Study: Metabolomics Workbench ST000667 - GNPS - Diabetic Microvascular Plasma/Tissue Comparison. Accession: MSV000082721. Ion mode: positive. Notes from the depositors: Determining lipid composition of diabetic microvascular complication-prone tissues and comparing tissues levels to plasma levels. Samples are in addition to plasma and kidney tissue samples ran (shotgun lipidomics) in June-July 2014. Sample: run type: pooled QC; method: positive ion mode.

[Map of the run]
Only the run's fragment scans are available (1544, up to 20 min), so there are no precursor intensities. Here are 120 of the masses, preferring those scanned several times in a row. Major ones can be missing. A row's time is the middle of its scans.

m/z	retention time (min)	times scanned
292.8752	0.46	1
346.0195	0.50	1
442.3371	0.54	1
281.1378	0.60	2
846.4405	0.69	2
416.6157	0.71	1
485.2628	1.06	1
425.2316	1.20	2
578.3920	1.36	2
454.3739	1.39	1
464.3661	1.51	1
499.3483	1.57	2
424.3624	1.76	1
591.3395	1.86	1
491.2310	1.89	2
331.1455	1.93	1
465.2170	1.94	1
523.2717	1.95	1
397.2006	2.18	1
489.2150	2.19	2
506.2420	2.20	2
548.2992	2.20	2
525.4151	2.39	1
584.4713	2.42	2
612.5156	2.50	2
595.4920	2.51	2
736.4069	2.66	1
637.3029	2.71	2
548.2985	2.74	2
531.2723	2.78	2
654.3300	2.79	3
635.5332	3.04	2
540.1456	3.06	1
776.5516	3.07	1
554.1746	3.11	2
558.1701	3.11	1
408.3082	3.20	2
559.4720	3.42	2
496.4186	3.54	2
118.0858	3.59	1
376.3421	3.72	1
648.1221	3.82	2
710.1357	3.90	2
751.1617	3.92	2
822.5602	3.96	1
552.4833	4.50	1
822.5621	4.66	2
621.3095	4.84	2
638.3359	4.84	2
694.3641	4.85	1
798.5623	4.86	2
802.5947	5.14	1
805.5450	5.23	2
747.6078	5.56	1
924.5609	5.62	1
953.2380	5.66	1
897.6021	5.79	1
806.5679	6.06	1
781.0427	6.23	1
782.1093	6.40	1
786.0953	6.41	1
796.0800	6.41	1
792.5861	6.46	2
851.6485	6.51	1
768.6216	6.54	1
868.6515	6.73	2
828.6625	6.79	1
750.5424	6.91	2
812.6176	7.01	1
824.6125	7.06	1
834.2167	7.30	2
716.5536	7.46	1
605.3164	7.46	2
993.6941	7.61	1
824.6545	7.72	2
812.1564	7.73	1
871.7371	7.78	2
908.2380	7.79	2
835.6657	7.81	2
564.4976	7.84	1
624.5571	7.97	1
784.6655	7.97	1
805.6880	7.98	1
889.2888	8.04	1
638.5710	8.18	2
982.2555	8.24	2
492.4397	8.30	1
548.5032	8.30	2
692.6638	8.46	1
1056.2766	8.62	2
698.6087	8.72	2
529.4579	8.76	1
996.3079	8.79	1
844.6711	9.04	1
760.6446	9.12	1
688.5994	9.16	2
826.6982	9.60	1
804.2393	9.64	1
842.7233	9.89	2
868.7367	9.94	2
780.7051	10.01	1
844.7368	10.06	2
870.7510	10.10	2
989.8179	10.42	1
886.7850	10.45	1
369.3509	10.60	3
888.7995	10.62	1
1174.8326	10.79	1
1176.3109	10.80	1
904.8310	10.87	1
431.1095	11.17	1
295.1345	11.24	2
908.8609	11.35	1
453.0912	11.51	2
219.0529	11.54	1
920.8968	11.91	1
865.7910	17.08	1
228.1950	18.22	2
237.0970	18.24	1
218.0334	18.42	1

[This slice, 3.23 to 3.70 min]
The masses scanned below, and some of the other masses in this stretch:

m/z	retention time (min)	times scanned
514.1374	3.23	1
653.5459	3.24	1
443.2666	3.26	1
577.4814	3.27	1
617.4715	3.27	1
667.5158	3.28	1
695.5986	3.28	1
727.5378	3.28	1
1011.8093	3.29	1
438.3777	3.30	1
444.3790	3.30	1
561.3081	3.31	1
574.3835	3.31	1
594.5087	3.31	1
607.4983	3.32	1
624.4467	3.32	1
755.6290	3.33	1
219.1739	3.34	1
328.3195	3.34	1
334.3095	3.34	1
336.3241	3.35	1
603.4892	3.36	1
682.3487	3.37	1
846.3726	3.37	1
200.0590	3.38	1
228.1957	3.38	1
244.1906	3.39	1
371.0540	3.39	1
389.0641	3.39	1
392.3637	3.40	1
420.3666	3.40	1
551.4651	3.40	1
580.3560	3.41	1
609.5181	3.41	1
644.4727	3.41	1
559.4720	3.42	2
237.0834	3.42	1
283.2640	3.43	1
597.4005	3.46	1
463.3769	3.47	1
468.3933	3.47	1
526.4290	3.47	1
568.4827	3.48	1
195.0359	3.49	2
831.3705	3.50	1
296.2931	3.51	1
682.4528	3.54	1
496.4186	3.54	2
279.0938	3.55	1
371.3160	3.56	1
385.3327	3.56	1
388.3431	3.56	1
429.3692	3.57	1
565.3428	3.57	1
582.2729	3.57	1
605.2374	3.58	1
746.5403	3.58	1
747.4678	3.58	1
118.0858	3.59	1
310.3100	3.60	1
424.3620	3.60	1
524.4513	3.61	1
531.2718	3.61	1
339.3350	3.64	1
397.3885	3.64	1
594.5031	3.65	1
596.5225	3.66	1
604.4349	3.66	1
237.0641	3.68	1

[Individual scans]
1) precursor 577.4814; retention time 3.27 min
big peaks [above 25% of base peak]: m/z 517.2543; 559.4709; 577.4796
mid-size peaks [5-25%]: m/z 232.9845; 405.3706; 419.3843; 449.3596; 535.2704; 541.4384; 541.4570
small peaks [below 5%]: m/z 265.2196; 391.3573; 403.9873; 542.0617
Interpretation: Tentative composition C36H65O5+. This ion alone may not settle the call.

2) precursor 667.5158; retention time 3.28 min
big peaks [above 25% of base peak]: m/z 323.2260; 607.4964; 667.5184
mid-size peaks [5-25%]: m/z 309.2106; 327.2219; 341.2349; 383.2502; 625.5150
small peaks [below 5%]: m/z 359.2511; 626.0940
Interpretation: Neutral losses: C2H4O2 to 607.4964. Formula candidates: C45H67N2O2+, score 0.13.

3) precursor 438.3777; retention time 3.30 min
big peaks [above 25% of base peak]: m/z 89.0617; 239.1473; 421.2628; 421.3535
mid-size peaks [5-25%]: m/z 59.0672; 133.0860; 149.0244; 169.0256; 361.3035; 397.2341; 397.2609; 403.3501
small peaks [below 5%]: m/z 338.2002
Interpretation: Tentative composition C23H52NO6+. A better scan would help confirm this.

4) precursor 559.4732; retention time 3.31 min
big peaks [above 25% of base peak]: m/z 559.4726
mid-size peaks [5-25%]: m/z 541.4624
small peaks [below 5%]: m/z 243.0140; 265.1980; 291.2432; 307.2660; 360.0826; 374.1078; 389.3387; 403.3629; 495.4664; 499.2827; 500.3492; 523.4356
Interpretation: Not annotated.

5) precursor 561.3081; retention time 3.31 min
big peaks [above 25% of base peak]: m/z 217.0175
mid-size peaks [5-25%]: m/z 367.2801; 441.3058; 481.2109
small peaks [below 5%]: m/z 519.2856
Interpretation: Unknown.

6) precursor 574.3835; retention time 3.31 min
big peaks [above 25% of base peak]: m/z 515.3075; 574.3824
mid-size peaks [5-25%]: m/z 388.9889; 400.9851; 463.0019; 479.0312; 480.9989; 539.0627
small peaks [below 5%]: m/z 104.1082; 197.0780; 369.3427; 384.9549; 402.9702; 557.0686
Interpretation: The ion is C28H58NNaO7P+.

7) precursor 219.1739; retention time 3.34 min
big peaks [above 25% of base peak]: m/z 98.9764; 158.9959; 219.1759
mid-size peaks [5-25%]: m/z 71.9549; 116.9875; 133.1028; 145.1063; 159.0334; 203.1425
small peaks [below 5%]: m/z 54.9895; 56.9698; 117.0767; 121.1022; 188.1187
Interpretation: Tentative composition C15H23O+. The call may need more than this one scan. Some main peaks are unassigned, so the spectrum may be mixed.

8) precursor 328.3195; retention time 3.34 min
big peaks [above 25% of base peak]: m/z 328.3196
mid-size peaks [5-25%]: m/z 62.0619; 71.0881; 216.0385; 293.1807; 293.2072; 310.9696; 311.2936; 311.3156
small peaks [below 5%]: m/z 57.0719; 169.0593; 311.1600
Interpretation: The ion is C20H42NO2+.

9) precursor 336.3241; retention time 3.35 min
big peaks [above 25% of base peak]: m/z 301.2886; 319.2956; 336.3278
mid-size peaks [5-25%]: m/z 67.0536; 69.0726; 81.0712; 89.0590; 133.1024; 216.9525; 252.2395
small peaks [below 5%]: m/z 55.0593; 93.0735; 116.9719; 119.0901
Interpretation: The ion is C22H42NO+. A better scan would help confirm this.

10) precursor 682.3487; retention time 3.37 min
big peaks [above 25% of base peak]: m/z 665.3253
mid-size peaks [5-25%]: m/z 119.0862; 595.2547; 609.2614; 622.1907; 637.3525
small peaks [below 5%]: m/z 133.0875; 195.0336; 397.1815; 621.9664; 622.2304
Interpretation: Neutral losses: NH3 to 665.3253. Low-mass fragments fit 119.0862 C9H11+. Formula candidates: C40H48N3O7+, score 0.32.

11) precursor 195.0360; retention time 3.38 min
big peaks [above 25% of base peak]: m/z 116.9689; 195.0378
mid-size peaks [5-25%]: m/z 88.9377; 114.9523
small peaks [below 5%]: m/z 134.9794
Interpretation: Likely inorganic or metal-containing ion. (p = 0.80)

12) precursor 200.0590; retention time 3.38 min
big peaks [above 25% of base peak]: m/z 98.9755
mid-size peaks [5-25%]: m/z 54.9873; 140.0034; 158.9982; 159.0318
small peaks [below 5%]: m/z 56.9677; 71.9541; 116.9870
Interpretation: Reads as calcium adduct ion (CaC7H14NO3+). (p = 0.58)

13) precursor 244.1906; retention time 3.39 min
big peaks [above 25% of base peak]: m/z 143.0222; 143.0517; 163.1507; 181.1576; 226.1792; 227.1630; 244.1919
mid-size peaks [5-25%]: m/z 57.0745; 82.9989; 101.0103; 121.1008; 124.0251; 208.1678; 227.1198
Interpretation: The ion is C13H26NO3+. A better scan would help confirm this.

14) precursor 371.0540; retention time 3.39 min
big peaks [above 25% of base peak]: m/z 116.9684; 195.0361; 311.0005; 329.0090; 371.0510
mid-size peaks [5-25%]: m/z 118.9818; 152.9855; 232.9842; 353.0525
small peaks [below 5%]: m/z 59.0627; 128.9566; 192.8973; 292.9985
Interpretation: Likely metal adduct ion. A better scan would help confirm this. (p = 0.76)

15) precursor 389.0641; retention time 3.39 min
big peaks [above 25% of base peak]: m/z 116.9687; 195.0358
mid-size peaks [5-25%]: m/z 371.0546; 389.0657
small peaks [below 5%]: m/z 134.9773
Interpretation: The ion at 195.0358 would be the monomer if this is a proton-bound dimer. Neutral losses: H2O to 371.0546.

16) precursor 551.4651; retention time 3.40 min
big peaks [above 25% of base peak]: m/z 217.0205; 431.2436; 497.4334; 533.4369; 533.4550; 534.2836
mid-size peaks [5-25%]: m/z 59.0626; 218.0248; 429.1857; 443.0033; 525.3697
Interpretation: Neutral losses: H2O to 533.4550, 3 H2O to 497.4334.

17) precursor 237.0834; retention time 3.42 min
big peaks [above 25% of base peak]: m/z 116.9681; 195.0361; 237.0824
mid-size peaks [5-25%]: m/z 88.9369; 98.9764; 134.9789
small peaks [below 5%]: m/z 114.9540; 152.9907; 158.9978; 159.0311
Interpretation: Likely inorganic or metal-containing ion. (p = 0.93)

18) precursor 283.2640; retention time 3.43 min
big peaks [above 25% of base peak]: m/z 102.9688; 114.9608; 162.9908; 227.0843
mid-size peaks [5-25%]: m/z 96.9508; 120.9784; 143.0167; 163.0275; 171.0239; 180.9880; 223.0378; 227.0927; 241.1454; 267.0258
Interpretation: Tentative composition C18H35O2+. Some main peaks are unassigned, so the spectrum may be mixed.

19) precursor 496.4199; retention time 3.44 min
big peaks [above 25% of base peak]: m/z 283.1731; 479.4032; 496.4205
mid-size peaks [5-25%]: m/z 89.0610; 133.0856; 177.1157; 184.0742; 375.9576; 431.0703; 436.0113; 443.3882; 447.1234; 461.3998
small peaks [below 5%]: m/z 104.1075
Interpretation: Tentative composition C26H58NO7+.

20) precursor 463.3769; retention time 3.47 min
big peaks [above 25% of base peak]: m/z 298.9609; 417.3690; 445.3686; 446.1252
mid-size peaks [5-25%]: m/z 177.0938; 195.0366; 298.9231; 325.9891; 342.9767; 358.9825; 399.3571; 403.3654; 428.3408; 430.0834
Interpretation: Tentative composition C29H51O4+.

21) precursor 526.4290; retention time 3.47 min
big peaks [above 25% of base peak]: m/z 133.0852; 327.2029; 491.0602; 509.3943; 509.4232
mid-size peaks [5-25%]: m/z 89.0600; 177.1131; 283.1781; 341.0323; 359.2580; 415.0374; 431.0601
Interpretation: Tentative composition C27H60NO8+. The call may need more than this one scan. (p = 0.72).
Possible structures for C27H56O8 [M+NH4]+ (probability): 0.07 CCCCCCCCCCCCCOCCOCCOCCOCCOCCOCCOCCO | 0.06 CCCCCCCCCCCC(C)OCCOCCOCCOCCOCCOCCOCCO (in silico) | 0.03 CC(C)CCCCCCCCCCOCCOCCOCCOCCOCCOCCOCCO | 0.84 not listed
Assigned peaks: 327.2029 C14H31O8+

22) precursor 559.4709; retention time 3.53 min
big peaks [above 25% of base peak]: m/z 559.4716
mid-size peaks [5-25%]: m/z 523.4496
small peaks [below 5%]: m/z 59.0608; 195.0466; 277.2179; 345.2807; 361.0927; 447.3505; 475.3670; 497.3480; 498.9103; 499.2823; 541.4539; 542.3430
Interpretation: Tentative composition C36H63O4+.

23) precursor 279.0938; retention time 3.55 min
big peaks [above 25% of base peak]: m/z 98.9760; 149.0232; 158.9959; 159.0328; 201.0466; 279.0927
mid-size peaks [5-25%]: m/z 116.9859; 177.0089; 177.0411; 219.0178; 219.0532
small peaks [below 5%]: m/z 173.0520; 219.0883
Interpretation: The ion is C18H16OP+. Some main peaks are unassigned, so the spectrum may be mixed.

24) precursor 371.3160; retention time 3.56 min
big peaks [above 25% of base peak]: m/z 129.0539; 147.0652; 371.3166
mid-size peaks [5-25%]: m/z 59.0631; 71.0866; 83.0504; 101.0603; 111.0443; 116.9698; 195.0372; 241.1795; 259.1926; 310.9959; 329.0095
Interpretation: C22H42O4, [M+H]+: Di(2-ethylhexyl) adipate or an isomer (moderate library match). CCCCC(CC)COC(=O)CCCCC(=O)OCC(CC)CCCC.
Assigned peaks: 71.0866 C5H11+ | 83.0504 C5H7O+ | 101.0603 C5H9O2+ | 111.0443 C6H7O2+ | 129.0539 C6H9O3+ | 147.0652 C6H11O4+ | 241.1795 C14H25O3+ | 259.1926 C14H27O4+ | 371.3166 precursor

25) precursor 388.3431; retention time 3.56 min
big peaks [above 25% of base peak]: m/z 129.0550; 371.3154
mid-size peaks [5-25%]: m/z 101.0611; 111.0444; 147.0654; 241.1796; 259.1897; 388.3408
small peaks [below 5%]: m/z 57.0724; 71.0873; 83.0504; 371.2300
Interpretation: Comes out with scan 24, and together they fit one molecule, C22H42O4, as [M+H]+ there and [M+NH4]+ here. Tentatively Di(2-ethylhexyl) adipate, CCCCC(CC)COC(=O)CCCCC(=O)OCC(CC)CCCC (C22H42O4, [M+NH4]+). (p = 0.66). Likely class: Fatty Acyls.
Possible structures for C22H42O4 [M+NH4]+ (probability): 0.66 Di(2-ethylhexyl) adipate, CCCCC(CC)COC(=O)CCCCC(=O)OCC(CC)CCCC | 0.07 Dioctyl adipate, CCCCCCCCOC(=O)CCCCC(=O)OCCCCCCCC | 0.27 not listed
Assigned peaks: 101.0611 C5H9O2+ | 111.0444 C6H7O2+ | 129.0550 C6H9O3+ | 147.0654 C6H11O4+ | 259.1897 C14H27O4+ | 371.3154 C22H43O4+ (NH3 lost) | 388.3408 precursor

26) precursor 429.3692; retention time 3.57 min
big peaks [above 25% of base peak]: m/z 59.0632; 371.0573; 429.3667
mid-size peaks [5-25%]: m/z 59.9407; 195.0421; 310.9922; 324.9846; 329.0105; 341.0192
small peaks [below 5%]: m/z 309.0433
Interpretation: Tentative composition C24H49N2O4+. This ion alone may not settle the call. Some main peaks are unassigned, so the spectrum may be mixed.

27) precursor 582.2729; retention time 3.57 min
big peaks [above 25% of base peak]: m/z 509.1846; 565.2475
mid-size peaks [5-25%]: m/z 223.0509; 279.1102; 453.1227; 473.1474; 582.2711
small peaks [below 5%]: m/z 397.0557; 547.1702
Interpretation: Tentative composition C29H46NO7P2+. (p = 0.59).
Assigned peaks: 453.1227 C21H27O7P2+ | 509.1846 C25H35O7P2+ (C4H11N lost) | 565.2475 C29H43O7P2+ (NH3 lost) | 582.2711 precursor

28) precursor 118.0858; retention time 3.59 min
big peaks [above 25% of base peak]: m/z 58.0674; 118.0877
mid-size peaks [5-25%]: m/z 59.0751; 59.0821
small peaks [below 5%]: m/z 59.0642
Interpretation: The ion is C5H12NO2+.

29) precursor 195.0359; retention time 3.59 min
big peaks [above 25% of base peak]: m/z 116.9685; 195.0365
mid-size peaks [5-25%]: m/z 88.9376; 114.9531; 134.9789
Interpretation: Likely inorganic or metal-containing ion. (p = 0.80)

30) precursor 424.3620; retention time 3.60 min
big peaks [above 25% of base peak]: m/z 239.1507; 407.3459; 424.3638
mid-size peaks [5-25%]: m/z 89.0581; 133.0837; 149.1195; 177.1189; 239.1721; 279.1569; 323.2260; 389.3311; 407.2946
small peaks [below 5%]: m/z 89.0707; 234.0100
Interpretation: [M+NH4]+ of C22H46O6; a weak lead is Laureth-5, CCCCCCCCCCCCOCCOCCOCCOCCOCCO or something close to it.

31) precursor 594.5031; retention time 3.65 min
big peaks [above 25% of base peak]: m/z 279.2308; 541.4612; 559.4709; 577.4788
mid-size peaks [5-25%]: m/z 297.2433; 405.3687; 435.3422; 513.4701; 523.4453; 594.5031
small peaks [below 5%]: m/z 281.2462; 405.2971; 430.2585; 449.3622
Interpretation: Ion C36H68NO5+, likely [M+NH4]+ of C36H64O5; structure open. (p = 0.85).
Assigned peaks: 279.2308 C18H31O2+ | 297.2433 C18H33O3+ | 513.4701 C35H61O2+ | 541.4612 C36H61O3+ (2 H2O + NH3 lost) | 559.4709 C36H63O4+ (H2O + NH3 lost)

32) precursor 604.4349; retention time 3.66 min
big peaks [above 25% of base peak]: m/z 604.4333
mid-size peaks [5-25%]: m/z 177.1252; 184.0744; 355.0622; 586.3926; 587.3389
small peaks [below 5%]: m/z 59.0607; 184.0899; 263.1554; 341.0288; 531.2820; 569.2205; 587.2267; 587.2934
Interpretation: The ion is C32H63NO7P+. A better scan would help confirm this.

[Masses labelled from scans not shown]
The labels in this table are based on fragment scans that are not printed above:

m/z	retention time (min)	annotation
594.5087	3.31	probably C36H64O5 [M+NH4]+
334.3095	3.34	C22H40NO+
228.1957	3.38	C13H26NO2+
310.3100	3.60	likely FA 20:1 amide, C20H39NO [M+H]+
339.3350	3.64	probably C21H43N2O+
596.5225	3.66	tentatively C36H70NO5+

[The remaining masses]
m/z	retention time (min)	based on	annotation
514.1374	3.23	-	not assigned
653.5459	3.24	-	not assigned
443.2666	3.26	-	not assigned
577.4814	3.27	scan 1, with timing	probably [M+H]+ of the molecule that gives 594.5087 (C36H64O5)
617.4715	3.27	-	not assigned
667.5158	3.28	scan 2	not assigned
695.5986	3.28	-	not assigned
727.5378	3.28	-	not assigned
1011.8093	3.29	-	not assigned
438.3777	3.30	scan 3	tentatively C23H52NO6+
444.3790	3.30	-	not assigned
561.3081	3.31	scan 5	not assigned
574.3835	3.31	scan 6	probably C28H58NNaO7P+
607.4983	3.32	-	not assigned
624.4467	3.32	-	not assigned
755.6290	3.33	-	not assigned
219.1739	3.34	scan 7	tentatively C15H23O+ (the spectrum may be mixed)
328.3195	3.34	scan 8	probably C20H42NO2+
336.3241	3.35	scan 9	probably C22H42NO+
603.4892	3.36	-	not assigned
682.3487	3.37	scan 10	not assigned
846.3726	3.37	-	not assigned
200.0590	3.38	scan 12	probably a calcium adduct ion
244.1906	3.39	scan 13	probably C13H26NO3+
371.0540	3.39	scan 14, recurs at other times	probably a metal adduct ion (perhaps background, or a peak's tail)
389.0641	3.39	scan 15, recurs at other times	not assigned (perhaps background, or a peak's tail)
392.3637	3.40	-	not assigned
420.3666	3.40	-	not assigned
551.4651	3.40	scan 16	not assigned
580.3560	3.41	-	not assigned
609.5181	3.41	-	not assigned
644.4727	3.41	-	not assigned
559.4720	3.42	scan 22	tentatively C36H63O4+
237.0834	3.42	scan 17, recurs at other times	probably an inorganic or metal-containing ion (perhaps background, or a peak's tail)
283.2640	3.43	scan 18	tentatively C18H35O2+ (the spectrum may be mixed)
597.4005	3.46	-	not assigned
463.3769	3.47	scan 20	tentatively C29H51O4+
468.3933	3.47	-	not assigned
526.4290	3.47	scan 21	tentatively C27H60NO8+
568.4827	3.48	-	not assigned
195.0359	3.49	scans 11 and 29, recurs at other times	probably an inorganic or metal-containing ion (perhaps background, or a peak's tail)
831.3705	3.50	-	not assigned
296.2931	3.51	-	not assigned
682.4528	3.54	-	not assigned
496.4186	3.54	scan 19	tentatively C26H58NO7+
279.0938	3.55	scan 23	probably C18H16OP+ (the spectrum may be mixed)
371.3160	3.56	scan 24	tentatively Di(2-ethylhexyl) adipate or an isomer, C22H42O4 [M+H]+, usually a lab contaminant
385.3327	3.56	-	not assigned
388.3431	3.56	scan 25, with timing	probably [M+NH4]+ of the molecule that gives 371.3160 (tentatively Di(2-ethylhexyl) adipate or an isomer), usually a lab contaminant
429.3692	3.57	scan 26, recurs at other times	tentatively C24H49N2O4+ (the spectrum may be mixed) (perhaps background, or a peak's tail)
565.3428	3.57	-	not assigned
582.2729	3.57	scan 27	tentatively C29H46NO7P2+
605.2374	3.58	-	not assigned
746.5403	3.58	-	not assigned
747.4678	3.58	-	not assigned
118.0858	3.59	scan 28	probably C5H12NO2+
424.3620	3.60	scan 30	tentatively Laureth-5 or an isomer, C22H46O6 [M+NH4]+, usually a lab contaminant
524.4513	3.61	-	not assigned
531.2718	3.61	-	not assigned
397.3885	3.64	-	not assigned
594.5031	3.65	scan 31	probably C36H64O5 [M+NH4]+
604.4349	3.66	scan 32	probably C32H63NO7P+
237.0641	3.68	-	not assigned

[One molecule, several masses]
- At 3.31 min, 2 masses probably come from one molecule, C36H64O5: 594.5087 [M+NH4]+ and 577.4814 [M+H]+.
- At 3.56 min, 2 masses probably come from one molecule, tentatively Di(2-ethylhexyl) adipate or an isomer (C22H42O4), usually a lab contaminant: 371.3160 [M+H]+ and 388.3431 [M+NH4]+.